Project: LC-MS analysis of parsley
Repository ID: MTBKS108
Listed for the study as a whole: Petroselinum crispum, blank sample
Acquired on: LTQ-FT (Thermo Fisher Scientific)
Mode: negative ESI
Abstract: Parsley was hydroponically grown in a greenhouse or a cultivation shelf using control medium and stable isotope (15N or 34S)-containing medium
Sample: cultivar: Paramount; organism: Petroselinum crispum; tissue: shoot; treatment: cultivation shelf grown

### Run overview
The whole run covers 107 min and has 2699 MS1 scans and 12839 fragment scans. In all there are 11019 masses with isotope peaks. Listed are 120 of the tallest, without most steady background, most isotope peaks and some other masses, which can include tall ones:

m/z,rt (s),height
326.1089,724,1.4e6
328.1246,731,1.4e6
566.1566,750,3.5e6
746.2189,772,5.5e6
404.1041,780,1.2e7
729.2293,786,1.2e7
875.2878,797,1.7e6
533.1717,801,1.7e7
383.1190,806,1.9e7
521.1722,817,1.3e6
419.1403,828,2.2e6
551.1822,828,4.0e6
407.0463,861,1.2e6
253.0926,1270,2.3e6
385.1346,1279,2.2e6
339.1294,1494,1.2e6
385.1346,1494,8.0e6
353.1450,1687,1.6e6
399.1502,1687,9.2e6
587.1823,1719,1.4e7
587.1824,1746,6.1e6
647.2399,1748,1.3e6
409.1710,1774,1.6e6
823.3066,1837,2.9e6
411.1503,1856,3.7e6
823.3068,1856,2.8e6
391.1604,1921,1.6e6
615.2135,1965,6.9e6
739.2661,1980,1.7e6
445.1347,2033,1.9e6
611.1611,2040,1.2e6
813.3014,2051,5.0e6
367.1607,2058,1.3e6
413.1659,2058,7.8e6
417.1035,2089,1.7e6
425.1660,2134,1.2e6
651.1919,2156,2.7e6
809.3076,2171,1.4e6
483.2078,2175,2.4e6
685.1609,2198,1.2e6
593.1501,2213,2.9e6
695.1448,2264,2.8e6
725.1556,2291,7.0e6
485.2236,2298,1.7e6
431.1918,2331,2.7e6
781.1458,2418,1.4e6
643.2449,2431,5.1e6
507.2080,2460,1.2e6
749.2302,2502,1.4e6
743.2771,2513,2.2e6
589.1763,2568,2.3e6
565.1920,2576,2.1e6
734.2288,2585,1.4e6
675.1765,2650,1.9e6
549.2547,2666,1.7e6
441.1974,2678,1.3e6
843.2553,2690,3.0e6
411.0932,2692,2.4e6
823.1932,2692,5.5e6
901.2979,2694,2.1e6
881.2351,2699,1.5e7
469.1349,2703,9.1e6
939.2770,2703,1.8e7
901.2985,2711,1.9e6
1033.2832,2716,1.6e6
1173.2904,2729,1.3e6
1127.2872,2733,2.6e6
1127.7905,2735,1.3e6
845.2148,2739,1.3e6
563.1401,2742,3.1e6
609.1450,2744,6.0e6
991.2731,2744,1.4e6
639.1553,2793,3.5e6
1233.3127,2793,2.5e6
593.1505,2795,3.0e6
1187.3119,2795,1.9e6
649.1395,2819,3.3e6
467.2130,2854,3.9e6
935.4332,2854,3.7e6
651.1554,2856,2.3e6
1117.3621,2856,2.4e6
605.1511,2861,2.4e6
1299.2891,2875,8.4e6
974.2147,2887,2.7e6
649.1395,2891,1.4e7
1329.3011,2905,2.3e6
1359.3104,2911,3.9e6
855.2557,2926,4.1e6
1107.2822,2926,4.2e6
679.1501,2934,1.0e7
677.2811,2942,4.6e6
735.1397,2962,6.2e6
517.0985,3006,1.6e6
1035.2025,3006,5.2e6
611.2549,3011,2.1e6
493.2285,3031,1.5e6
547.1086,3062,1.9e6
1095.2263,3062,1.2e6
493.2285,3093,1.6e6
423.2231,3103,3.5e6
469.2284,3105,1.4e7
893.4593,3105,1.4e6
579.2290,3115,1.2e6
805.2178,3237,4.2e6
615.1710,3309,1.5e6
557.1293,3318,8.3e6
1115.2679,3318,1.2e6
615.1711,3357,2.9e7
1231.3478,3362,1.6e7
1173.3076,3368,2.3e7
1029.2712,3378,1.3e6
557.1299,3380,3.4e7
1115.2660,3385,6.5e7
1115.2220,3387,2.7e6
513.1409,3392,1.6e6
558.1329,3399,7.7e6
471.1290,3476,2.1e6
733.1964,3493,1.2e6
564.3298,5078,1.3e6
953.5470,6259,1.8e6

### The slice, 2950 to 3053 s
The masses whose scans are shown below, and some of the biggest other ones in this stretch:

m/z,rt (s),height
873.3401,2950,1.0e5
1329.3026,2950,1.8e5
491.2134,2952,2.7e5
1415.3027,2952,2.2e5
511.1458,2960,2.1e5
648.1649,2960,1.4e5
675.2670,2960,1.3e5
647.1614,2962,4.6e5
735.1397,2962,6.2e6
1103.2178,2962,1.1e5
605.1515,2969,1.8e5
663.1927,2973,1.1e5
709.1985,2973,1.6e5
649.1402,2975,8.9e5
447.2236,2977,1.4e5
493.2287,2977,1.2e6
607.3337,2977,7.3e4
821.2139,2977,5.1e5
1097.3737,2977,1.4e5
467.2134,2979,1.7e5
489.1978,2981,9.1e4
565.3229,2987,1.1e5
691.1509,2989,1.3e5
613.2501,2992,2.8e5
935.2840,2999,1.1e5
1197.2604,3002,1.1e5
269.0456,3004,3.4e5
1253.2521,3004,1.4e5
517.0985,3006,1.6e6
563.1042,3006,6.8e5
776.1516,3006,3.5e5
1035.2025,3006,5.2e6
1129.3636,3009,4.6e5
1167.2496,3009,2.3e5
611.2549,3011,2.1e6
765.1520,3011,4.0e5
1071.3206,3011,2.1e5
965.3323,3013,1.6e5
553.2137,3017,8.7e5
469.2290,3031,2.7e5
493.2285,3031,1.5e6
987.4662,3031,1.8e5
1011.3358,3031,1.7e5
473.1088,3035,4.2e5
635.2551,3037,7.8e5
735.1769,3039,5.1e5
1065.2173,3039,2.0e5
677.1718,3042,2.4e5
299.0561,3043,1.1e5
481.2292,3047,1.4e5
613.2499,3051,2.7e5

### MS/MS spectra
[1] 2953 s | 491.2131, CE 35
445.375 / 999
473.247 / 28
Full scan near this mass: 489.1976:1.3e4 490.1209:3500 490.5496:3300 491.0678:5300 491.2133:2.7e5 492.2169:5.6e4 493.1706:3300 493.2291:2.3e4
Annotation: Best ion formula, uncertain: C22H35O12-. Some main peaks are unassigned, so the spectrum may be mixed.

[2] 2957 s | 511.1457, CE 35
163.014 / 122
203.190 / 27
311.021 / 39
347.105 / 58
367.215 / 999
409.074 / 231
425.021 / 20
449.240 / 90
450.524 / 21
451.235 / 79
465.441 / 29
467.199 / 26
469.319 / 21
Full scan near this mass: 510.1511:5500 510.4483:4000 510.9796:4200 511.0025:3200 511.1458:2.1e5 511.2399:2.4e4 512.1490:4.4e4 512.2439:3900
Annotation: Best ion formula, uncertain: C23H27O13-. A better scan would help confirm this. Some main peaks are unassigned, so the spectrum may be mixed.

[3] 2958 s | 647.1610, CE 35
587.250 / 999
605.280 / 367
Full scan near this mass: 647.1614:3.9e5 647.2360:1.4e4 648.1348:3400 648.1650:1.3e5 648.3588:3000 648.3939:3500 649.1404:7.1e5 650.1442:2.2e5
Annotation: Composition C30H31O16-; not identified further. A better scan would help confirm this. Some main peaks are unassigned, so the spectrum may be mixed.

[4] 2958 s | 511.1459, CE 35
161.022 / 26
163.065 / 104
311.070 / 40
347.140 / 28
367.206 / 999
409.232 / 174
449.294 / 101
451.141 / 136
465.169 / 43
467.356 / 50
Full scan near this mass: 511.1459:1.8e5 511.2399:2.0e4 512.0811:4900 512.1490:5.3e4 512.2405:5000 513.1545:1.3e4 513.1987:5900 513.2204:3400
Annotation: Best ion formula, uncertain: C23H27O13-. A better scan would help confirm this. Some main peaks are unassigned, so the spectrum may be mixed.

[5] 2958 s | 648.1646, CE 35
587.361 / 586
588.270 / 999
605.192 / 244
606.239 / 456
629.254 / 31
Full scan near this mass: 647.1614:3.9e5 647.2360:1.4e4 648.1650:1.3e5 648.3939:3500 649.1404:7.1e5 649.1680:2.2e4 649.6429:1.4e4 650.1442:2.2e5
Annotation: Composition C30H31O16-; not identified further. The selected precursor is its M+1 isotope peak.

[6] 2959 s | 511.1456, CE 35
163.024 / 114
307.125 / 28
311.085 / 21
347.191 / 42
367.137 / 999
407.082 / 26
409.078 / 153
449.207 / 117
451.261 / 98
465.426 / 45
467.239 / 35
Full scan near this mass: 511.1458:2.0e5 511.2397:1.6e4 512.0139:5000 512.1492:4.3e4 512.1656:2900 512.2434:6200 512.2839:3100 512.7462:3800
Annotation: Best ion formula, uncertain: C23H27O13-.

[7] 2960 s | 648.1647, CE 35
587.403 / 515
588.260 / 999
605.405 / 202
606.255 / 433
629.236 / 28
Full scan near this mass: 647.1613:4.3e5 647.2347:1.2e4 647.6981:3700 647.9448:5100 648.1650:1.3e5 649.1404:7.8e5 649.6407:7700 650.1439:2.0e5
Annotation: Composition C30H31O16-; not identified further. The selected precursor is its M+1 isotope peak.

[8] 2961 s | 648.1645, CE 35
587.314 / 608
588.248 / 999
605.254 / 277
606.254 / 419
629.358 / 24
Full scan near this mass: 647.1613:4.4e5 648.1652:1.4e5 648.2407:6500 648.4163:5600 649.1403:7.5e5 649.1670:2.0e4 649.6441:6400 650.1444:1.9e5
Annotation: Composition C30H31O16-; not identified further. The selected precursor is its M+1 isotope peak.

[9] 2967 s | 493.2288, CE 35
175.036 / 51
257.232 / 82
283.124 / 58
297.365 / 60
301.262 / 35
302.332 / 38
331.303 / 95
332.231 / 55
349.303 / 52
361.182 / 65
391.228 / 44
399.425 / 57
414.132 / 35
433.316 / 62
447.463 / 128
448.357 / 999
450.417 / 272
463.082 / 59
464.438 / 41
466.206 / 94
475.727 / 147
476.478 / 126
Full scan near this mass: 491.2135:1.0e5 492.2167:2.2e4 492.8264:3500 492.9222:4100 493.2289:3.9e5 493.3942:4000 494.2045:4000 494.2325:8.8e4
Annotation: Best ion formula, uncertain: C22H37O12-. Some main peaks are unassigned, so the spectrum may be mixed.

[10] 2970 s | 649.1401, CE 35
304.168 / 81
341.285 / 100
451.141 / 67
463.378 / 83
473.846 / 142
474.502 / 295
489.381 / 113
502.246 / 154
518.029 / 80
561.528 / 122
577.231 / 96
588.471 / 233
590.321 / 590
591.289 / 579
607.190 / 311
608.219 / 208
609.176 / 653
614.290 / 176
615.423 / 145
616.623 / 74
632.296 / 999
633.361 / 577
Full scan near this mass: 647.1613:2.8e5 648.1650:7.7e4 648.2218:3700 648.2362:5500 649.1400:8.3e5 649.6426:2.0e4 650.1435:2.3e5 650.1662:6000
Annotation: Best ion formula, uncertain: C29H29O17-. A better scan would help confirm this. Some main peaks are unassigned, so the spectrum may be mixed.

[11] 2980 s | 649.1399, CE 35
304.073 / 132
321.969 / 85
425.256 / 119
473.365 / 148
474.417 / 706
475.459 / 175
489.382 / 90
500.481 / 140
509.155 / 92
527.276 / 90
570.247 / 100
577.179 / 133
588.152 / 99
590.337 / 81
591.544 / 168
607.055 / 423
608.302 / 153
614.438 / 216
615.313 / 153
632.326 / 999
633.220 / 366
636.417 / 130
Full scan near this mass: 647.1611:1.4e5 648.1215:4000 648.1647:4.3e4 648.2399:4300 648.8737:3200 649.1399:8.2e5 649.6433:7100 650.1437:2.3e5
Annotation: Best ion formula, uncertain: C29H29O17-. A better scan would help confirm this. Some main peaks are unassigned, so the spectrum may be mixed.

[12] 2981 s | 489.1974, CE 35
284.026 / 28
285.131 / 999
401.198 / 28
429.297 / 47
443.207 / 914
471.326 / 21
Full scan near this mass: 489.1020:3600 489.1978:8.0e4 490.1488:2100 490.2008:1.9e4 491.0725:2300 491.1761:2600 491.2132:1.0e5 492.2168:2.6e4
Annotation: Best ion formula, uncertain: C20H34NaO12-. Another ion of the same compound would help confirm this. (p = 0.58).
Peak assignments: 285.131: C12H22NaO6-

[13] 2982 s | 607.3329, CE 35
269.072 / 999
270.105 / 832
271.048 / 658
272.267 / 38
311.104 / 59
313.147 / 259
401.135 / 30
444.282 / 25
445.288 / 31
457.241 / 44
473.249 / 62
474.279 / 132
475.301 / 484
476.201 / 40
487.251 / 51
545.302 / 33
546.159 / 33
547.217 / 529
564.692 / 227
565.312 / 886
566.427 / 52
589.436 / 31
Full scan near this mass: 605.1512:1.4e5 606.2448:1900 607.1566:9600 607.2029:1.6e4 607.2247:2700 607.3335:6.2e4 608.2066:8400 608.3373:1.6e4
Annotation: Candidate ion formulas, none certain: C23H52N4O12P-, score 0.29.

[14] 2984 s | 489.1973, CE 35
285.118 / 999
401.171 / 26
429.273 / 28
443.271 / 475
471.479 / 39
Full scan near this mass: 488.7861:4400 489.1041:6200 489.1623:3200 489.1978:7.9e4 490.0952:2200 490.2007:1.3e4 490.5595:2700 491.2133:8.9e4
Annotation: Best ion formula, uncertain: C20H34NaO12-. Another ion of the same compound would help confirm this. (p = 0.52).
Peak assignments: 285.118: C10H21O9-

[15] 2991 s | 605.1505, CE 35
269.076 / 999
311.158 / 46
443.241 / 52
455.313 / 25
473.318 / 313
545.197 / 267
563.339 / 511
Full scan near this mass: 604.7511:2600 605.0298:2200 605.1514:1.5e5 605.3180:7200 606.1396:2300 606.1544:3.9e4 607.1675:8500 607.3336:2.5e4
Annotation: Best ion formula, uncertain: C28H29O15-. A better scan would help confirm this. Some main peaks are unassigned, so the spectrum may be mixed.

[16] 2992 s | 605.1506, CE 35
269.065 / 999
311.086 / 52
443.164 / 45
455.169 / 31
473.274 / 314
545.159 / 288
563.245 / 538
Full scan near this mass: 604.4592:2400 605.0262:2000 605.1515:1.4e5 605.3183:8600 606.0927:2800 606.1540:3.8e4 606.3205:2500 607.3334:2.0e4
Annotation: Best ion formula, uncertain: C28H29O15-. A better scan would help confirm this. Some main peaks are unassigned, so the spectrum may be mixed.

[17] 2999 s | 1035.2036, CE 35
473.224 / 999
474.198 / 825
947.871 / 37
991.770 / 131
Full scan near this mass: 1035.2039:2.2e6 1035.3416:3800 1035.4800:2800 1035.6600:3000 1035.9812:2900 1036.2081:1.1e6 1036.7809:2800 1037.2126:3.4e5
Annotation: Best ion formula, uncertain: C48H43O26-. A better scan would help confirm this.

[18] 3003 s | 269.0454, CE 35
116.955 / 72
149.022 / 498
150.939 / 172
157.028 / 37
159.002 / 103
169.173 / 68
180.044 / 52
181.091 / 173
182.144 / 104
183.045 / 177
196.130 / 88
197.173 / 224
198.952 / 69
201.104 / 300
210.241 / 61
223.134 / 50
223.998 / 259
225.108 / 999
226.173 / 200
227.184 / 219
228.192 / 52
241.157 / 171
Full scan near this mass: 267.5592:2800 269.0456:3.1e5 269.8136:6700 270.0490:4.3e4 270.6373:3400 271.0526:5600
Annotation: Best ion formula, uncertain: C15H9O5-. Some main peaks are unassigned, so the spectrum may be mixed.

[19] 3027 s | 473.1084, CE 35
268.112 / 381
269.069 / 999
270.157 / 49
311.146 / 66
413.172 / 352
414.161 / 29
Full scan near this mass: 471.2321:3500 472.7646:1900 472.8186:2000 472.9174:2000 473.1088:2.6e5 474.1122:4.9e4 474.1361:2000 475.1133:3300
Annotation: Composition C23H21O11-; not identified further. A better scan would help confirm this.

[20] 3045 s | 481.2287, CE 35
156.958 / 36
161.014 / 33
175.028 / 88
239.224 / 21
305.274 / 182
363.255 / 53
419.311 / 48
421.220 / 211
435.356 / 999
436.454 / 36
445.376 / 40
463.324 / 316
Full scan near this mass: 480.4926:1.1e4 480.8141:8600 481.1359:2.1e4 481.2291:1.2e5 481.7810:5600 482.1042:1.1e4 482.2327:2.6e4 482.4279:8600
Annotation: Best ion formula, uncertain: C21H37O12-. A better scan would help confirm this. Some main peaks are unassigned, so the spectrum may be mixed.

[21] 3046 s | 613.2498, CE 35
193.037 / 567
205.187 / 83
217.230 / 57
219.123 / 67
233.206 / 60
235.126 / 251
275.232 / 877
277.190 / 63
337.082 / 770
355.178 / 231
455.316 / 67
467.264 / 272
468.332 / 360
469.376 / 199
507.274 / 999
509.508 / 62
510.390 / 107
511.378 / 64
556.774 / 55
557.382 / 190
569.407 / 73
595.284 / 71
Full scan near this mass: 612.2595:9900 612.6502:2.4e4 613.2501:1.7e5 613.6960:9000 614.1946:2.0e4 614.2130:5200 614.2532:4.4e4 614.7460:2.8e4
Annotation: Best ion formula, uncertain: C29H32F3N8O4-. A better scan would help confirm this.

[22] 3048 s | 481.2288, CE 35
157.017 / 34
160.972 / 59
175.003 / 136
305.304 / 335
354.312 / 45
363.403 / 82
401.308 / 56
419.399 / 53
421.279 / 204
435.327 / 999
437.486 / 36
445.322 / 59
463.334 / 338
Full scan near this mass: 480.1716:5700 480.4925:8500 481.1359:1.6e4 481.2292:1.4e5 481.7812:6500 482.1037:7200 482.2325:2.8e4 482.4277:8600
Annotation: Best ion formula, uncertain: C21H37O12-. A better scan would help confirm this. Some main peaks are unassigned, so the spectrum may be mixed.

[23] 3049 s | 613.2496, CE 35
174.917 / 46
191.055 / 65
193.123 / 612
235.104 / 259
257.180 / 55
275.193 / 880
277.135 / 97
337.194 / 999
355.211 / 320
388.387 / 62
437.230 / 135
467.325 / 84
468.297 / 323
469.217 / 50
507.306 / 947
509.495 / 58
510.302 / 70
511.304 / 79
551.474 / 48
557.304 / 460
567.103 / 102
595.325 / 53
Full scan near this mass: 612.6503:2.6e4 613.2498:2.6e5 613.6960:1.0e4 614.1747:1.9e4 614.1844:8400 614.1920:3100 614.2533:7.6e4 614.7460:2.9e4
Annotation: Best ion formula, uncertain: C29H32F3N8O4-. A better scan would help confirm this.

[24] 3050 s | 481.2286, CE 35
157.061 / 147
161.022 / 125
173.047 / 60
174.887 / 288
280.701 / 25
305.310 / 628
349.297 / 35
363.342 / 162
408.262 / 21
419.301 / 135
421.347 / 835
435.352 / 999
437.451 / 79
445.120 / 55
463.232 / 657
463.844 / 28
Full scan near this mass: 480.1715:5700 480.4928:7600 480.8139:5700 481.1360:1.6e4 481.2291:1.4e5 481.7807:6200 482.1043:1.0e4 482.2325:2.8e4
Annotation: Best ion formula, uncertain: C21H37O12-. A better scan would help confirm this. Some main peaks are unassigned, so the spectrum may be mixed.

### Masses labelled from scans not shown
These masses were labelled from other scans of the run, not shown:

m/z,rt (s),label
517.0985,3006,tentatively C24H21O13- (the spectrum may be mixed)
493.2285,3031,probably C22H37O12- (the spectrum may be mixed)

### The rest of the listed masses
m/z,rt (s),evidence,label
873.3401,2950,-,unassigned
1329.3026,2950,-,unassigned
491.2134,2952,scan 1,tentatively C22H35O12- (the spectrum may be mixed)
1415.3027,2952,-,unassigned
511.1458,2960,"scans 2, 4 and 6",tentatively C23H27O13- (the spectrum may be mixed)
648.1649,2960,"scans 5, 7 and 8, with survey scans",probably an isotope peak of 647.1614
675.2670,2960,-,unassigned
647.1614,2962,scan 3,probably C30H31O16- (the spectrum may be mixed)
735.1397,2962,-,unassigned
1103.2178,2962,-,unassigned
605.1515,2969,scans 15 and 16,tentatively C28H29O15- (the spectrum may be mixed)
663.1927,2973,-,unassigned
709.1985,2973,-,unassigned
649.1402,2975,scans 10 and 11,tentatively C29H29O17- (the spectrum may be mixed)
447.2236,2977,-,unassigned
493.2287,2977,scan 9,tentatively C22H37O12- (the spectrum may be mixed)
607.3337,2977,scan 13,unassigned
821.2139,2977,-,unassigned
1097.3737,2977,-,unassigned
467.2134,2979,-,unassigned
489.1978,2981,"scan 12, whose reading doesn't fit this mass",unassigned
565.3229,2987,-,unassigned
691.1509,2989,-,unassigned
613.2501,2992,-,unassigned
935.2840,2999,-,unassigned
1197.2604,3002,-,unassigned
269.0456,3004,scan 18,tentatively C15H9O5- (the spectrum may be mixed)
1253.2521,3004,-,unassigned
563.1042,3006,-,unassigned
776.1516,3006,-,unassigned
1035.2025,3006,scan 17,tentatively C48H43O26-
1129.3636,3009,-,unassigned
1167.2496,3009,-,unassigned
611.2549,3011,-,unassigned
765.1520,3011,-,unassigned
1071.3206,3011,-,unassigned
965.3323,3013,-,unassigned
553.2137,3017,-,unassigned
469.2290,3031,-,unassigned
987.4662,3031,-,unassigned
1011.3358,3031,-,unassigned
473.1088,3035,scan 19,probably C23H21O11-
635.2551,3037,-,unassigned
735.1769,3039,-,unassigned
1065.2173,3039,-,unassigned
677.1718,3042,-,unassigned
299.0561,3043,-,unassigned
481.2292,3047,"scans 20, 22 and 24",tentatively C21H37O12- (the spectrum may be mixed)
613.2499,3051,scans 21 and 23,tentatively C29H32F3N8O4-